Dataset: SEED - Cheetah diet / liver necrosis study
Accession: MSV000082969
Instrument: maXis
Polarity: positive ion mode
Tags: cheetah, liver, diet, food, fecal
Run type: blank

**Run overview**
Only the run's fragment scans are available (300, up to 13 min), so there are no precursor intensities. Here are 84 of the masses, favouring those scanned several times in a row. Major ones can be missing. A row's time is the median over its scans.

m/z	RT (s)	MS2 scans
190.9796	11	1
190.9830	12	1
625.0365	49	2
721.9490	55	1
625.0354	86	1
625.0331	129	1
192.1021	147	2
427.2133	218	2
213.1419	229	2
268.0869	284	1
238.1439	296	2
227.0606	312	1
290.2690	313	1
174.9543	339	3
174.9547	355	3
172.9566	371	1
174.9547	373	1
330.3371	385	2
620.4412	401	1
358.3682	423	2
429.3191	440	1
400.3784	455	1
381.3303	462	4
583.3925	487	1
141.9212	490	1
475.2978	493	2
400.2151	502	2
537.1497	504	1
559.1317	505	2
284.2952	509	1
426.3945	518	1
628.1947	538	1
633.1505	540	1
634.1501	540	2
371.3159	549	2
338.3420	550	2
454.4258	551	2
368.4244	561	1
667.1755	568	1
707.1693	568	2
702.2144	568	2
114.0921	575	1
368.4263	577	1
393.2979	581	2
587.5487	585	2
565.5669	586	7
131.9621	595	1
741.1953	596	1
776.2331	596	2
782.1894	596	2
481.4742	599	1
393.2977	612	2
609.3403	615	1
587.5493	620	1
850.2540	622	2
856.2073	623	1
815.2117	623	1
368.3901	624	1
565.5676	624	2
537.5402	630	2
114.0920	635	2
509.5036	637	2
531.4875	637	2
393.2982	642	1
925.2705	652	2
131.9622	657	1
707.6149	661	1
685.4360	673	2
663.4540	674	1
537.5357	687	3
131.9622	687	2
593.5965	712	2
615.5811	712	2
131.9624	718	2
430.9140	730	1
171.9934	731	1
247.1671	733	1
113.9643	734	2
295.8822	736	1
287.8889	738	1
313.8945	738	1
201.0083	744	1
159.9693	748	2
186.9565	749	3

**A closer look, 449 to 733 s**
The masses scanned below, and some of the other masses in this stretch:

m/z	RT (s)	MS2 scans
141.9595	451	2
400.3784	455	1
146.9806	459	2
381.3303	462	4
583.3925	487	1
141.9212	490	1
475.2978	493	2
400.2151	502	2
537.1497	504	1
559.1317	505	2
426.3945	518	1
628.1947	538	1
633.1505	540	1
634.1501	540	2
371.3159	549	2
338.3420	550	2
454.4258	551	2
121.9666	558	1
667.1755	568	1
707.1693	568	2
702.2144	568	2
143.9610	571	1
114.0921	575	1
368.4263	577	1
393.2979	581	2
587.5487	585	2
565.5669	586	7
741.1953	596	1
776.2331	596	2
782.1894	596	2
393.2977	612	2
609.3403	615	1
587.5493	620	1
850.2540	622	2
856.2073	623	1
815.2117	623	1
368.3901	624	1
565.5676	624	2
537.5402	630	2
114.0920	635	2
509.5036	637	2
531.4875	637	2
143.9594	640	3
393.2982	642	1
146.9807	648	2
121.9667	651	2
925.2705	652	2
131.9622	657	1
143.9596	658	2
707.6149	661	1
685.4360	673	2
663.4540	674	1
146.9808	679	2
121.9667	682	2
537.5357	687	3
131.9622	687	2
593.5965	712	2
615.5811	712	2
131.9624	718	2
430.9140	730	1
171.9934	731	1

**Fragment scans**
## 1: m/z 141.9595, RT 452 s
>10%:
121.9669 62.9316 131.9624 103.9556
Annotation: Reads as inorganic or metal-containing ion. (p = 0.80)

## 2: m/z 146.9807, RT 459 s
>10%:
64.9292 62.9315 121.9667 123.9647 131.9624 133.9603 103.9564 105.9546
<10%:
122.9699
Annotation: Reads as inorganic or metal-containing ion. (p = 0.80)

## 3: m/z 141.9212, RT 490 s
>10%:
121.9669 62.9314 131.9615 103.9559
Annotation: Reads as inorganic or metal-containing ion. (p = 0.65)

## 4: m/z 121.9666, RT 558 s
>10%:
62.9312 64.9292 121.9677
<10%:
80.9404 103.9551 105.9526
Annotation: Reads as inorganic or metal-containing ion. (p = 0.80)

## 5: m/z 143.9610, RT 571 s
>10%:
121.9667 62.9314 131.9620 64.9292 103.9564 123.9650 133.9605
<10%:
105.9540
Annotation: Reads as inorganic or metal-containing ion. (p = 0.80)

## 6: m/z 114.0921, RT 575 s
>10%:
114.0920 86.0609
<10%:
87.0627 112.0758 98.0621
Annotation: [M+H]+ of C6H11NO; a weak lead is 1-Ethyl-2-pyrrolidinone, CCN1CCCC1=O or something close to it. (p = 0.58).
Possible structures for C6H11NO [M+H]+ (probability):
  0.32 1-Ethyl-2-pyrrolidinone, CCN1CCCC1=O
  0.68 not listed
Peak assignments:
  114.0920 C6H12NO+ precursor
  86.0609 C4H8NO+ loss of C2H4

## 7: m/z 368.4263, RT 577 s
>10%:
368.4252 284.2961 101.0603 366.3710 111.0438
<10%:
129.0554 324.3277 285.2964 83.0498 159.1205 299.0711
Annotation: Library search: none. No formula scored well.

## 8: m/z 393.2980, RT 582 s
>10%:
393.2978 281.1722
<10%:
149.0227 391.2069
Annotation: Likely Di(2-ethylhexyl) adipate, CCCCC(CC)COC(=O)CCCCC(=O)OCC(CC)CCCC or a close isomer (C22H42O4, [M+Na]+). (p = 0.77).
Possible structures for C22H42O4 [M+Na]+ (probability):
  0.29 Di(2-ethylhexyl) adipate, CCCCC(CC)COC(=O)CCCCC(=O)OCC(CC)CCCC
  0.14 Dioctyl adipate, CCCCCCCCOC(=O)CCCCC(=O)OCCCCCCCC
  0.04 bis(6-methylheptyl) hexanedioate, CC(C)CCCCCOC(=O)CCCCC(=O)OCCCCCC(C)C
  0.53 not listed
Peak assignments:
  393.2978 C22H42NaO4+ precursor
  281.1722 C14H26NaO4+

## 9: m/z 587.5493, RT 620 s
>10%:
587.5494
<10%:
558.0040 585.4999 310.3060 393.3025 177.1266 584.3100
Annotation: Composition C36H72N2NaO2+; not identified further. This ion alone may not settle the call.

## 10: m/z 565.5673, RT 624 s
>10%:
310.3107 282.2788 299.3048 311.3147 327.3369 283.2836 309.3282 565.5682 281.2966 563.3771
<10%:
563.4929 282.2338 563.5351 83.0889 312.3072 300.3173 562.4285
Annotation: Likely N-[2-(hexadecanoylamino)ethyl]octadecanamide, CCCCCCCCCCCCCCCCCC(=O)NCCNC(=O)CCCCCCCCCCCCCCC or a close isomer (C36H72N2O2, [M+H]+). (p = 0.73).
Peak assignments:
  565.5682 C36H73N2O2+ precursor
  327.3369 C20H43N2O+
  310.3107 C20H40NO+
  309.3282 C20H41N2+
  299.3048 C18H39N2O+
  282.2788 C18H36NO+
  281.2966 C18H37N2+

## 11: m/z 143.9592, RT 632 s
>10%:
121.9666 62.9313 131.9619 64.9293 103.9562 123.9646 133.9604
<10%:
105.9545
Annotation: Reads as inorganic or metal-containing ion. (p = 0.80)

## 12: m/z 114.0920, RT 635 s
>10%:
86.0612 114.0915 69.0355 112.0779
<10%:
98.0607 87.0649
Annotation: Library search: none. No formula scored well. Neutral losses: C2H4 to 86.0612.

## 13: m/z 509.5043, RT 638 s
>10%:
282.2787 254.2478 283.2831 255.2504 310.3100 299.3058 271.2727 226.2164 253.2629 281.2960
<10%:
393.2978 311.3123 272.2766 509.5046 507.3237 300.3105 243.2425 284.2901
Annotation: [M+H]+ of C32H64N2O2; a weak lead is N-[2-(tetradecanoylamino)ethyl]hexadecanamide, CCCCCCCCCCCCCCCC(=O)NCCNC(=O)CCCCCCCCCCCCC or something close to it. (p = 0.50).
Peak assignments:
  509.5046 C32H65N2O2+ precursor
  310.3100 C20H40NO+
  299.3058 C18H39N2O+
  282.2787 C18H36NO+
  281.2960 C18H37N2+
  254.2478 C16H32NO+
  253.2629 C16H33N2+
  226.2164 C14H28NO+

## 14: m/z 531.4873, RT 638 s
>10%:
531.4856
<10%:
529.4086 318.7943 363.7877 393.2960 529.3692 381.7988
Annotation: Elutes with scan 13, and the two masses fit one molecule, C32H64N2O2, as [M+H]+ there and [M+Na]+ here. That would make the ion C32H64N2NaO2+.

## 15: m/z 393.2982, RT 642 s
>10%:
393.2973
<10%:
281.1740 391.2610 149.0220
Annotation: [M+Na]+ of C22H42O4; a weak lead is Di(2-ethylhexyl) adipate, CCCCC(CC)COC(=O)CCCCC(=O)OCC(CC)CCCC or something close to it. (p = 0.52).
Possible structures for C22H42O4 [M+Na]+ (probability):
  0.48 Di(2-ethylhexyl) adipate, CCCCC(CC)COC(=O)CCCCC(=O)OCC(CC)CCCC
  0.09 Dioctyl adipate, CCCCCCCCOC(=O)CCCCC(=O)OCCCCCCCC
  0.43 not listed
Peak assignments:
  393.2973 C22H42NaO4+ precursor
  281.1740 C14H26NaO4+

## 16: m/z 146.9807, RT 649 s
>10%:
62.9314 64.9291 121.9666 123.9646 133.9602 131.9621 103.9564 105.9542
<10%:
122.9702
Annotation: Reads as inorganic or metal-containing ion. (p = 0.80)

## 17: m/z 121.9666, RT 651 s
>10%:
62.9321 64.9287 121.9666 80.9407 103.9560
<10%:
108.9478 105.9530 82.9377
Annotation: Reads as inorganic or metal-containing ion. (p = 0.80)

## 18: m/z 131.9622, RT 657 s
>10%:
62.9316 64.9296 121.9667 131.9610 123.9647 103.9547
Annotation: Reads as inorganic or metal-containing ion. (p = 0.80)

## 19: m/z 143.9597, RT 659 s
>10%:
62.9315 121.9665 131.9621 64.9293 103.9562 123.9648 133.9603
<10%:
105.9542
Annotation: Reads as inorganic or metal-containing ion. (p = 0.80)

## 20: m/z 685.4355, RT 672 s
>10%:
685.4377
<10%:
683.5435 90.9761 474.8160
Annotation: Composition C42H63NaO4P+; not identified further. This ion alone may not settle the call.

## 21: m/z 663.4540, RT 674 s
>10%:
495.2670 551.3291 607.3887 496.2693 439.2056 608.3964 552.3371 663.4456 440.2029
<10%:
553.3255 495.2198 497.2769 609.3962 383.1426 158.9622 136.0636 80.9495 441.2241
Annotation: Neutral formula C42H63O4P ([M+H]+); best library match Tris(2,4-di-tert-butylphenyl)phosphate, SMILES c1(OP(=O)(Oc2ccc(C(C)(C)C)cc2C(C)(C)C)Oc2ccc(C(C)(C)C)cc2C(C)(C)C)ccc(C(C)(C)C)cc1C(C)(C)C.
Peak assignments:
  608.3964 C38H57O4P+•
  607.3887 C38H56O4P+ loss of C4H8
  552.3371 C34H49O4P+•
  551.3291 C34H48O4P+
  495.2670 C30H40O4P+
  439.2056 C26H32O4P+
  383.1426 C22H24O4P+

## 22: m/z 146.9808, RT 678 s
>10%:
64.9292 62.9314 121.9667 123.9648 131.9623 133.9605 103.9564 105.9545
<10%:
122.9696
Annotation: Reads as inorganic or metal-containing ion. (p = 0.80)

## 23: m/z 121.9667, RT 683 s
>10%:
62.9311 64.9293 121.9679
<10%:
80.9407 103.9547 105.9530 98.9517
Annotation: Reads as inorganic or metal-containing ion. (p = 0.80)

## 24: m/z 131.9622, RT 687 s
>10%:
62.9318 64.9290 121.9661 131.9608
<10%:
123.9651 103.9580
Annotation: Reads as inorganic or metal-containing ion. (p = 0.80)

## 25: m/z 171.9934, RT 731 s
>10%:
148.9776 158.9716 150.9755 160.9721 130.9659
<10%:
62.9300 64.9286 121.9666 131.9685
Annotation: Reads as inorganic or metal-containing ion. (p = 0.80)

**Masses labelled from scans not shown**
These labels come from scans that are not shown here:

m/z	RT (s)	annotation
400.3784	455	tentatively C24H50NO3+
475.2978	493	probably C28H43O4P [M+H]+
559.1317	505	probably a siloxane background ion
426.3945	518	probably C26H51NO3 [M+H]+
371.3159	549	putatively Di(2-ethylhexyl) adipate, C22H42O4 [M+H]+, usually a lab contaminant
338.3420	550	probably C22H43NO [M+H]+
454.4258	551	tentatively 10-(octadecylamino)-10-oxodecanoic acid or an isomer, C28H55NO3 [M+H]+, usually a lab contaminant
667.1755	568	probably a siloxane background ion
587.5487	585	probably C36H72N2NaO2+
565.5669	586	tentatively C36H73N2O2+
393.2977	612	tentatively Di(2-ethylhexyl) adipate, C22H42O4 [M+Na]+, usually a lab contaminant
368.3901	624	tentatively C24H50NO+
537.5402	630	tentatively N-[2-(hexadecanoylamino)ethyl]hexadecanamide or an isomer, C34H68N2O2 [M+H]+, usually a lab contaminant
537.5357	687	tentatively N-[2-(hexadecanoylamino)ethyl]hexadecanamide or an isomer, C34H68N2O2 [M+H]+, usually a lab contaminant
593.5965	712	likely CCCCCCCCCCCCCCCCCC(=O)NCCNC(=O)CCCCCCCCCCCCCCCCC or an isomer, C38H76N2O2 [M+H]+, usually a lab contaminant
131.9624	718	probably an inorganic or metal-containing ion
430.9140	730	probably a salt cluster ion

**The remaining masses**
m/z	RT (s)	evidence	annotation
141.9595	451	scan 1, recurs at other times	probably an inorganic or metal-containing ion (perhaps background, or a peak's tail)
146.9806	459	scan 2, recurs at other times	probably an inorganic or metal-containing ion (perhaps background, or a peak's tail)
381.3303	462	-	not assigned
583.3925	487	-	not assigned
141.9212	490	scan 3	probably an inorganic or metal-containing ion
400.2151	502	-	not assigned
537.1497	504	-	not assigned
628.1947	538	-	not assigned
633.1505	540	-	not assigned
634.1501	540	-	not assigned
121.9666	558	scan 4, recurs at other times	probably an inorganic or metal-containing ion (perhaps background, or a peak's tail)
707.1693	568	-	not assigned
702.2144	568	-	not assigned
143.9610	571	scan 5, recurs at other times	probably an inorganic or metal-containing ion (perhaps background, or a peak's tail)
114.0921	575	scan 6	tentatively 1-Ethyl-2-pyrrolidinone or an isomer, C6H11NO [M+H]+, usually a lab contaminant
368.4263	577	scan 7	not assigned
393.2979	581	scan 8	likely Di(2-ethylhexyl) adipate or an isomer, C22H42O4 [M+Na]+, usually a lab contaminant
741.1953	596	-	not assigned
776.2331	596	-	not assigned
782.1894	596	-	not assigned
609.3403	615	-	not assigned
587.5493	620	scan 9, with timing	probably [M+Na]+ of the molecule that gives 565.5676 (likely N-[2-(hexadecanoylamino)ethyl]octadecanamide or an isomer), usually a lab contaminant
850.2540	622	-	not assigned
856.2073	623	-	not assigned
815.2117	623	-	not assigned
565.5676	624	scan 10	likely N-[2-(hexadecanoylamino)ethyl]octadecanamide or an isomer, C36H72N2O2 [M+H]+, usually a lab contaminant
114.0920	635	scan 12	not assigned
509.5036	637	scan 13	tentatively N-[2-(tetradecanoylamino)ethyl]hexadecanamide or an isomer, C32H64N2O2 [M+H]+, usually a lab contaminant
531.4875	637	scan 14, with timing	probably [M+Na]+ of the molecule that gives 509.5036 (C32H64N2O2), usually a lab contaminant
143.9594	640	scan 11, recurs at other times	probably an inorganic or metal-containing ion (perhaps background, or a peak's tail)
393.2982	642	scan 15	tentatively Di(2-ethylhexyl) adipate or an isomer, C22H42O4 [M+Na]+, usually a lab contaminant
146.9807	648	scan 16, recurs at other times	probably an inorganic or metal-containing ion (perhaps background, or a peak's tail)
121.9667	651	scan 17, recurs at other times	probably an inorganic or metal-containing ion (perhaps background, or a peak's tail)
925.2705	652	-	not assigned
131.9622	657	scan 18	probably an inorganic or metal-containing ion
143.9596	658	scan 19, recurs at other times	probably an inorganic or metal-containing ion (perhaps background, or a peak's tail)
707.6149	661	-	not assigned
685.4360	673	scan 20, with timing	probably [M+Na]+ of the molecule that gives 663.4540 (putatively Tris(2,4-di-tert-butylphenyl)phosphate), usually a lab contaminant
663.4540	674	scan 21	putatively Tris(2,4-di-tert-butylphenyl)phosphate, C42H63O4P [M+H]+, usually a lab contaminant
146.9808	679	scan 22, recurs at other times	probably an inorganic or metal-containing ion (perhaps background, or a peak's tail)
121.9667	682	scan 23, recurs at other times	probably an inorganic or metal-containing ion (perhaps background, or a peak's tail)
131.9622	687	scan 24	probably an inorganic or metal-containing ion
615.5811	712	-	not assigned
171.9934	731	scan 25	probably an inorganic or metal-containing ion

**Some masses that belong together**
- At 624 s, 2 masses probably come from one molecule, likely N-[2-(hexadecanoylamino)ethyl]octadecanamide or an isomer (C36H72N2O2), usually a lab contaminant: 565.5676 [M+H]+ and 587.5493 [M+Na]+.
- At 637 s, 2 masses probably come from one molecule, tentatively N-[2-(tetradecanoylamino)ethyl]hexadecanamide or an isomer (C32H64N2O2), usually a lab contaminant: 509.5036 [M+H]+ and 531.4875 [M+Na]+.
- At 674 s, 2 masses probably come from one molecule, putatively Tris(2,4-di-tert-butylphenyl)phosphate (C42H63O4P), usually a lab contaminant: 663.4540 [M+H]+ and 685.4360 [M+Na]+.